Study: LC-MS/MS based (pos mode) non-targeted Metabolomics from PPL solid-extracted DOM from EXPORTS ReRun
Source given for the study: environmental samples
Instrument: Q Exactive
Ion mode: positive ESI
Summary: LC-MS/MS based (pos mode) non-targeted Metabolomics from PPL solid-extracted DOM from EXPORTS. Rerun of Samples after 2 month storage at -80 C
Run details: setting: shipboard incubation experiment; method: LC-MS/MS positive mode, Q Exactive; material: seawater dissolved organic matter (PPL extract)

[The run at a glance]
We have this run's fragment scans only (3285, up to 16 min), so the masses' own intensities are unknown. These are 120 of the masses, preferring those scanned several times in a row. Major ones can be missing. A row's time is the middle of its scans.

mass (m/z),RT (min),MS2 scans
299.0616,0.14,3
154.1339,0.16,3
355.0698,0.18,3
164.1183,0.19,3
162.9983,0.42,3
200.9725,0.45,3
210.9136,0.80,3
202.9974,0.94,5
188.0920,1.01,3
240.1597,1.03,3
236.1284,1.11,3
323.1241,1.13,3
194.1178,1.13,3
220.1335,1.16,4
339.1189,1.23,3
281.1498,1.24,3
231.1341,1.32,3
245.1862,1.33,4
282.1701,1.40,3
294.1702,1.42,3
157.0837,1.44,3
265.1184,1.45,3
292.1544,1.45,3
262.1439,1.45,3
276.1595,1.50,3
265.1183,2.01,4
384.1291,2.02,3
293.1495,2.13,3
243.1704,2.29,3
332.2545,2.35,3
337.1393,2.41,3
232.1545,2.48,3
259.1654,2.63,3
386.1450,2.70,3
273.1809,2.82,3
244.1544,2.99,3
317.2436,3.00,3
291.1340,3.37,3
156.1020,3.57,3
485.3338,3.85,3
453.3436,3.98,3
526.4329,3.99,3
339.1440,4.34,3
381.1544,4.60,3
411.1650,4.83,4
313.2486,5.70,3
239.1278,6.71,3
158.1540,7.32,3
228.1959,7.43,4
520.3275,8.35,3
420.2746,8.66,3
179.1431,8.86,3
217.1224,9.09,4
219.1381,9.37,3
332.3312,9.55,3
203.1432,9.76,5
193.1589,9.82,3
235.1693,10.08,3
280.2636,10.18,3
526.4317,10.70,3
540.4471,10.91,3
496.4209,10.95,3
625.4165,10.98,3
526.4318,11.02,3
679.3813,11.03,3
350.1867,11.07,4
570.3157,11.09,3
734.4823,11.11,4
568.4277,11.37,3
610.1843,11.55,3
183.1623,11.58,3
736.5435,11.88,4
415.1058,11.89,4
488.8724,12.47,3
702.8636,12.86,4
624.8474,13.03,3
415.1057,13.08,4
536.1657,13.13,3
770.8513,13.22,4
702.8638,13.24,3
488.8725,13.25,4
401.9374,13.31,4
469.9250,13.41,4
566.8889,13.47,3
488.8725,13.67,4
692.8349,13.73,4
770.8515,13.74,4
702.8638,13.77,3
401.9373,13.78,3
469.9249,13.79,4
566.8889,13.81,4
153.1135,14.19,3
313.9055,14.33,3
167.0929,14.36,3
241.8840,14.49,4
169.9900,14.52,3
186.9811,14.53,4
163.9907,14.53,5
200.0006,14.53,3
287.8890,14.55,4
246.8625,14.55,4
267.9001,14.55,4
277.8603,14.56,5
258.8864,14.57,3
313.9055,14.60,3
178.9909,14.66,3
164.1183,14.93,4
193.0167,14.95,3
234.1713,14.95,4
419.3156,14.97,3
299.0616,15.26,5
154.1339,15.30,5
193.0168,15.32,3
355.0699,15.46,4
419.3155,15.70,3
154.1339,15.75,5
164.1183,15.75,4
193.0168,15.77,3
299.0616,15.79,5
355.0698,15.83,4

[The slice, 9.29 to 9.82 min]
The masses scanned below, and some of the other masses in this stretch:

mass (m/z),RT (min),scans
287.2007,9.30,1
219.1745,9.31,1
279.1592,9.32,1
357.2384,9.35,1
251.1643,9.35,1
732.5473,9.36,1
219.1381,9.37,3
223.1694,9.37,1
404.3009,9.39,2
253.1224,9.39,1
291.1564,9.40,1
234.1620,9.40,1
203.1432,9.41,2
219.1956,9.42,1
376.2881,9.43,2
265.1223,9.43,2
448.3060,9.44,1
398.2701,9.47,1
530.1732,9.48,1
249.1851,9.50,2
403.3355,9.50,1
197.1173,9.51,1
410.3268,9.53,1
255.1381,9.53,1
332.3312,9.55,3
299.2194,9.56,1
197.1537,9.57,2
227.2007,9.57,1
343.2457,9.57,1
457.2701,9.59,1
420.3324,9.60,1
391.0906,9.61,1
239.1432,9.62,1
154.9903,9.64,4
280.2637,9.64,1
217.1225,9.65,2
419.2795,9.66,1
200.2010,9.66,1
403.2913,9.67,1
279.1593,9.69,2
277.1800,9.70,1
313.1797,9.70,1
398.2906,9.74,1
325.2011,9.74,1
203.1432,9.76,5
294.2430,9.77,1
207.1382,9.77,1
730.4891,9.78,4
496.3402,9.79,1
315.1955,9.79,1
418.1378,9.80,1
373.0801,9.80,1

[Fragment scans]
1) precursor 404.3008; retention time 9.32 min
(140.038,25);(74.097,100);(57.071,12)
Best ion formula, uncertain: C21H42NO6+.
Peak formulas, by exact mass:
57.071 C4H9+
74.097 C4H12N+

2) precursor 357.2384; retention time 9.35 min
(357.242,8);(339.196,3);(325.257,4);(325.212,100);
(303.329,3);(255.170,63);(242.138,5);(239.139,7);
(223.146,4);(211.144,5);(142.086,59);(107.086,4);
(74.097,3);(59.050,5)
Likely formula C18H32N2O5 ([M+H]+, ion C18H33N2O5+).
Peak formulas, by exact mass:
59.050 C3H7O+
142.086 C7H12NO2+
211.144 C11H19N2O2+
239.139 C12H19N2O3+
255.170 C13H23N2O3+
325.212 C17H29N2O4+ (loss of CH4O)
357.242 C18H33N2O5+ (precursor)

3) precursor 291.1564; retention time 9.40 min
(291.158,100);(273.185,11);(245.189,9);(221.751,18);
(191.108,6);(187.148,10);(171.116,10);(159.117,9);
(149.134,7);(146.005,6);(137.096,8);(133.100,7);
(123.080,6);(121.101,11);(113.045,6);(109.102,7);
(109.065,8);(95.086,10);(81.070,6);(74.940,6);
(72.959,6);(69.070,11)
The ion is C15H24NaO4+. This ion alone may not settle the call.
Peak formulas, by exact mass:
69.070 C5H9+
81.070 C6H9+
95.086 C7H11+
109.065 C7H9O+
109.102 C8H13+
121.101 C9H13+
123.080 C8H11O+
137.096 C9H13O+
159.117 C12H15+
171.116 C13H15+
187.148 C14H19+
191.108 C12H15O2+
291.158 C15H24NaO4+ (precursor)

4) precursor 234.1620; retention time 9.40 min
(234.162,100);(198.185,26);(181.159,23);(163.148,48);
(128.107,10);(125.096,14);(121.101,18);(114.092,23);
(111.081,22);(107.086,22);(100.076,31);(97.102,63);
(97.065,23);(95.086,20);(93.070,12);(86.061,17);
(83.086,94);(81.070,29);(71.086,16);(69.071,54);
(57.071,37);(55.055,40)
Best ion formula, uncertain: C12H25ClNO+.
Peak formulas, by exact mass:
55.055 C4H7+
57.071 C4H9+
69.071 C5H9+
71.086 C5H11+
81.070 C6H9+
83.086 C6H11+
86.061 C4H8NO+
93.070 C7H9+
95.086 C7H11+
97.065 C6H9O+
97.102 C7H13+
100.076 C5H10NO+
107.086 C8H11+
111.081 C7H11O+
114.092 C6H12NO+
121.101 C9H13+
125.096 C8H13O+
128.107 C7H14NO+
198.185 C12H24NO+ (loss of HCl)
234.162 C12H25ClNO+ (precursor)
Candidates for C12H24ClNO [M+H]+, with the chance of each:
0.37 12-chlorododecanamide, NC(=O)CCCCCCCCCCCCl
0.63 other

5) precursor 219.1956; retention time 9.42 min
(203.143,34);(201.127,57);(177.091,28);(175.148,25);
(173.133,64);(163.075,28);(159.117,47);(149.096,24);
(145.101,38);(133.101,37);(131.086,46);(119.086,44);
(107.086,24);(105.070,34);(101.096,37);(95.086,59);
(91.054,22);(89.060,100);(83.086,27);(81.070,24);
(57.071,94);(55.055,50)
The ion is C12H27O3+.

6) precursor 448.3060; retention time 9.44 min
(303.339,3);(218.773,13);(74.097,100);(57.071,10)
The ion is C26H42NO5+. A better scan would help confirm this.
Peak formulas, by exact mass:
57.071 C4H9+
74.097 C4H12N+
Candidates for C26H38O5 [M+NH4]+, with the chance of each:
0.12 Lupulone C, CC(C)=CCC1(CC=C(C)C)C(=O)C(C(=O)CC(C)C)=C2OC(C(C)(C)O)CC2=C1O
0.88 other

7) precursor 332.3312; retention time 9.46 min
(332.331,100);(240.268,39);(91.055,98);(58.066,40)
[M]+ of C23H42N; probably Benzyl-dimethyl-tetradecylammonium, CCCCCCCCCCCCCC[N+](C)(C)Cc1ccccc1 or a near isomer. Likely class: Benzene and substituted derivatives.
Peak formulas, by exact mass:
58.066 C3H8N+
91.055 C7H7+
240.268 C16H34N+ (loss of C7H8)
332.331 C23H42N+ (precursor)

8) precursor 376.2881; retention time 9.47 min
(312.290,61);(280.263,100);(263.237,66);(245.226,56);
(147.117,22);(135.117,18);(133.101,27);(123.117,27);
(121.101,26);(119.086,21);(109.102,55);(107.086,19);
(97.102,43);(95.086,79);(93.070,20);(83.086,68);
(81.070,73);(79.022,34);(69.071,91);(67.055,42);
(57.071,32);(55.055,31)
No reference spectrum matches. Formula candidates: C20H42NO3S+ 0.61. Top candidate: [M+H]+ of C20H41NO3S. Under C20H42NO3S+: assigned product ions: 280.263 C18H34NO+, 263.237 C18H31O+, 245.226 C18H29+, 147.117 C11H15+, 135.117 C10H15+, 133.101 C10H13+, 123.117 C9H15+, 121.101 C9H13+, 119.086 C9H11+, 109.102 C8H13+, 107.086 C8H11+, 97.102 C7H13+, 95.086 C7H11+, 93.070 C7H9+, 83.086 C6H11+, 81.070 C6H9+, 79.022 C2H7OS+, 69.071 C5H9+, 67.055 C5H7+, 57.071 C4H9+, 55.055 C4H7+.

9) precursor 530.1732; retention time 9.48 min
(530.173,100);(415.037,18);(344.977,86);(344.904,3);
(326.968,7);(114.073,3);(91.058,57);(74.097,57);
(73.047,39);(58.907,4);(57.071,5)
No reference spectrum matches. No confident formula. Small ions: 74.097 C4H12N+, 57.071 C4H9+.

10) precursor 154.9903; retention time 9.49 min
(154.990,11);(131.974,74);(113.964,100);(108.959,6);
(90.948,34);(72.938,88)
Reads as inorganic or metal-containing ion.

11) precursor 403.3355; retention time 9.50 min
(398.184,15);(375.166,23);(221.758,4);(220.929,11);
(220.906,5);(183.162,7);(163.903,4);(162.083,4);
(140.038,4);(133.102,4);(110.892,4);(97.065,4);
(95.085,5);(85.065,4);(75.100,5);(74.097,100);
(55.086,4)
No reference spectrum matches. No confident formula. Small ions: 95.085 C7H11+, 74.097 C4H12N+.

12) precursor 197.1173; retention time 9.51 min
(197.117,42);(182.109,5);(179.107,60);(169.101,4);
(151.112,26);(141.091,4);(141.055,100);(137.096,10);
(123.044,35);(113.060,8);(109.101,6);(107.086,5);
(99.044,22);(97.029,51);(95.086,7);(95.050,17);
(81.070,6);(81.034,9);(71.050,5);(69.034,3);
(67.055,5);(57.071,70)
Likely formula C11H16O3 ([M+H]+, ion C11H17O3+).
Peak formulas, by exact mass:
57.071 C4H9+
67.055 C5H7+
71.050 C4H7O+
81.034 C5H5O+
81.070 C6H9+
95.050 C6H7O+
95.086 C7H11+
97.029 C5H5O2+
99.044 C5H7O2+ (loss of C6H10O)
107.086 C8H11+ (loss of C3H6O3)
109.101 C8H13+ (loss of C3H4O3)
113.060 C6H9O2+ (loss of C5H8O)
123.044 C7H7O2+ (loss of C4H10O)
137.096 C9H13O+ (loss of C2H4O2)
141.055 C7H9O3+ (loss of C4H8)
141.091 C8H13O2+ (loss of C3H4O)
151.112 C10H15O+ (loss of CH2O2)
179.107 C11H15O2+ (loss of H2O)
197.117 C11H17O3+ (precursor)

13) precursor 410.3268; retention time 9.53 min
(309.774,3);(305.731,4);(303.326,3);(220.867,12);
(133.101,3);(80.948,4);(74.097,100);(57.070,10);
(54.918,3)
Best ion formula, uncertain: C24H44NO4+.
Peak formulas, by exact mass:
57.070 C4H9+
74.097 C4H12N+

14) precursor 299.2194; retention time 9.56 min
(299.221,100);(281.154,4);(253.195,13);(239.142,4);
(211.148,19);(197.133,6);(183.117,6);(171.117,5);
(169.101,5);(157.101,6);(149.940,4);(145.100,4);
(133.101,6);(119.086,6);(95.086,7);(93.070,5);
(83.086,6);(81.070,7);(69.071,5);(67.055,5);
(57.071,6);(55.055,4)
The ion is C15H32NaO4+. This ion alone may not settle the call.

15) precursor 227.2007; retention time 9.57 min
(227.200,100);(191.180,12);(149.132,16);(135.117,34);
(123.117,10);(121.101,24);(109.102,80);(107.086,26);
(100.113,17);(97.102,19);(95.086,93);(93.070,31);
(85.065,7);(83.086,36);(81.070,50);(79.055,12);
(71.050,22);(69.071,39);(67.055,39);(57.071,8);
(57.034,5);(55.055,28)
Likely formula C14H26O2 ([M+H]+, ion C14H27O2+).
Peak formulas, by exact mass:
55.055 C4H7+
57.034 C3H5O+
57.071 C4H9+
67.055 C5H7+
69.071 C5H9+
71.050 C4H7O+
79.055 C6H7+
81.070 C6H9+
83.086 C6H11+
85.065 C5H9O+
93.070 C7H9+
95.086 C7H11+
97.102 C7H13+
107.086 C8H11+
109.102 C8H13+
121.101 C9H13+
123.117 C9H15+
149.132 C11H17+
191.180 C14H23+ (loss of 2 H2O)
227.200 C14H27O2+ (precursor)
Candidates for C14H26O2 [M+H]+, with the chance of each:
0.06 oxacyclopentadecan-8-one, O=C1CCCCCCCOCCCCCC1
0.05 14-hydroxytetradec-9-en-2-one, CC(=O)CCCCCCC=CCCCCO
0.04 tetradeca-5,9-diene-1,14-diol, OCCCCC=CCCC=CCCCCO
0.85 other

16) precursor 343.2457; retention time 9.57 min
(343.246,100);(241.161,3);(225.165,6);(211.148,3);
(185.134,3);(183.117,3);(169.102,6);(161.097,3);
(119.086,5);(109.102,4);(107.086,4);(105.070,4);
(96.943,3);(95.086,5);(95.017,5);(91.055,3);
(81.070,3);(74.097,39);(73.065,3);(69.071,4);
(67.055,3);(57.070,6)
The ion is C17H36NaO5+. This ion alone may not settle the call.

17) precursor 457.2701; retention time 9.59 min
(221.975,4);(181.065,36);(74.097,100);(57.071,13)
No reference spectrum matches. Formula candidates: C26H37N2O5+ 0.46. Small ions: 74.097 C4H12N+.

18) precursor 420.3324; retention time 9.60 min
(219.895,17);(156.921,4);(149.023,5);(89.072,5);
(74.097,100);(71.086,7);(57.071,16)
Best ion formula, uncertain: C22H46NO6+.
Peak formulas, by exact mass:
57.071 C4H9+
71.086 C5H11+
74.097 C4H12N+

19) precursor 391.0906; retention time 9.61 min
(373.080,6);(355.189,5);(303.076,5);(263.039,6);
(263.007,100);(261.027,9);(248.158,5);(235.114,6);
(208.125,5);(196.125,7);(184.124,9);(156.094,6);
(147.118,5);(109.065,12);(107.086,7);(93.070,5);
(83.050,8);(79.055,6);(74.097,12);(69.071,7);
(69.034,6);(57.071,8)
Likely formula C20H23BrO3 ([M+H]+, ion C20H24BrO3+).
Peak formulas, by exact mass:
57.071 C4H9+
69.034 C4H5O+
69.071 C5H9+
79.055 C6H7+
83.050 C5H7O+
93.070 C7H9+
107.086 C8H11+
109.065 C7H9O+
147.118 C11H15+
261.027 C14H14Br+
263.007 C13H12BrO+
303.076 C17H20Br+ (loss of C3H4O3)

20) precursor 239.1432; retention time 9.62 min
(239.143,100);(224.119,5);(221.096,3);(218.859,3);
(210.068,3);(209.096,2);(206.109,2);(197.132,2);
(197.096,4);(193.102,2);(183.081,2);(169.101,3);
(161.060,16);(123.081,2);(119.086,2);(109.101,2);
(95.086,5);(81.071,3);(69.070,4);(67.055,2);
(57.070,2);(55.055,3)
Best ion formula, uncertain: C17H19O+.
Peak formulas, by exact mass:
55.055 C4H7+
57.070 C4H9+
67.055 C5H7+
69.070 C5H9+
81.071 C6H9+
95.086 C7H11+
109.101 C8H13+
119.086 C9H11+
123.081 C8H11O+
169.101 C13H13+ (loss of C4H6O)
183.081 C13H11O+ (loss of C4H8)
193.102 C15H13+ (loss of C2H6O)
197.096 C14H13O+ (loss of C3H6)
206.109 C16H14+•
209.096 C15H13O+ (loss of C2H6)
239.143 C17H19O+ (precursor)

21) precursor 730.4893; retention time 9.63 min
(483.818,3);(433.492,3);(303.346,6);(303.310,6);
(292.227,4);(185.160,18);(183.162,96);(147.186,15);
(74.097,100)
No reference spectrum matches. Formula candidates: C42H68NO9+ 0.35. Small ions: 74.097 C4H12N+.

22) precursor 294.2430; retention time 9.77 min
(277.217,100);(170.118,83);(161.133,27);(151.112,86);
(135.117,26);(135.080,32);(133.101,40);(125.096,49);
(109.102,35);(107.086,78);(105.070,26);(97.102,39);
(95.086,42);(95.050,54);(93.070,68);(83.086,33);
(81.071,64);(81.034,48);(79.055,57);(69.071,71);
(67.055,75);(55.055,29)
A weak lead: FA 18:3;O amide, C18H31NO2, [M+H]+.
Peak formulas, by exact mass:
55.055 C4H7+
67.055 C5H7+
69.071 C5H9+
79.055 C6H7+
81.034 C5H5O+
81.071 C6H9+
83.086 C6H11+
93.070 C7H9+
95.050 C6H7O+
95.086 C7H11+
97.102 C7H13+
105.070 C8H9+
107.086 C8H11+
109.102 C8H13+
125.096 C8H13O+
133.101 C10H13+
135.080 C9H11O+
135.117 C10H15+
151.112 C10H15O+
161.133 C12H17+
170.118 C9H16NO2+
277.217 C18H29O2+ (loss of NH3)

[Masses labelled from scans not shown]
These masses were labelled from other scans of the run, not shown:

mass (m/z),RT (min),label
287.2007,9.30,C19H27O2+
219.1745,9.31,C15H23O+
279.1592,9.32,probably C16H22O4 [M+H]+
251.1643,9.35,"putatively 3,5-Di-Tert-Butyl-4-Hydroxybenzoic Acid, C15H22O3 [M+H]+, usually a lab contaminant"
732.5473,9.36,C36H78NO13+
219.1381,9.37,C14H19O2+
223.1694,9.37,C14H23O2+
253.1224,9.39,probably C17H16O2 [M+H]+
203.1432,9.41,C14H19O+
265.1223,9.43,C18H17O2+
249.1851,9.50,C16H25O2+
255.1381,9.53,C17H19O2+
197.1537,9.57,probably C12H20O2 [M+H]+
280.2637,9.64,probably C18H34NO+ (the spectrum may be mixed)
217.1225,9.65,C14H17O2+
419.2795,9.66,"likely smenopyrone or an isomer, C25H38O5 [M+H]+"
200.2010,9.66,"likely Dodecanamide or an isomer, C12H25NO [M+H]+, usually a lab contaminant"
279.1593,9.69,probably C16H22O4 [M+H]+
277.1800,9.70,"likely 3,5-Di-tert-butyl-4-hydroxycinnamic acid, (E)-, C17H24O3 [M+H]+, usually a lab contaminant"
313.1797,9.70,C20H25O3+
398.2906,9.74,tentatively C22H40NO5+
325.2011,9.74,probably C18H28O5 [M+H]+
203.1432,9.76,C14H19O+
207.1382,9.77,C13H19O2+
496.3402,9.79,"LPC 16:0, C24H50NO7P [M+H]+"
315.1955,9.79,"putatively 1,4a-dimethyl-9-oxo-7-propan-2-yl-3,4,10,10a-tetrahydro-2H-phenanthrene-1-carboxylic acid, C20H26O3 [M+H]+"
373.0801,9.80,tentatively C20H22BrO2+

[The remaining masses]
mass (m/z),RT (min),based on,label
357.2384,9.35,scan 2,probably C18H32N2O5 [M+H]+
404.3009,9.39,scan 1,tentatively C21H42NO6+
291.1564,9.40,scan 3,probably C15H24NaO4+
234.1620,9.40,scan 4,tentatively C12H25ClNO+
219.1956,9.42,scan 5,probably C12H27O3+
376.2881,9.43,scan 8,unassigned
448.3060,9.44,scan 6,probably C26H42NO5+
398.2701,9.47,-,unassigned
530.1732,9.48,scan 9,unassigned
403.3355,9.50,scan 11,unassigned
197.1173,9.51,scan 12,probably C11H16O3 [M+H]+
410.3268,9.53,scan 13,tentatively C24H44NO4+
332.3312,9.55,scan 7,"likely Benzyl-dimethyl-tetradecylammonium or an isomer, C23H42N [M]+, usually a lab contaminant"
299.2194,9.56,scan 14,probably C15H32NaO4+
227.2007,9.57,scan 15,probably C14H26O2 [M+H]+
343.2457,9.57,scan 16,probably C17H36NaO5+
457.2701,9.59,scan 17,unassigned
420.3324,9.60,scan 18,tentatively C22H46NO6+
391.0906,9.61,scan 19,probably C20H23BrO3 [M+H]+
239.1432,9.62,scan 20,tentatively C17H19O+
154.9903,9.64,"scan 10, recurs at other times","probably an inorganic or metal-containing ion (perhaps background, or a peak's tail)"
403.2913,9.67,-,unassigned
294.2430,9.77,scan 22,"tentatively FA 18:3;O amide, C18H31NO2 [M+H]+"
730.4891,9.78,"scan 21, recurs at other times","unassigned (perhaps background, or a peak's tail)"
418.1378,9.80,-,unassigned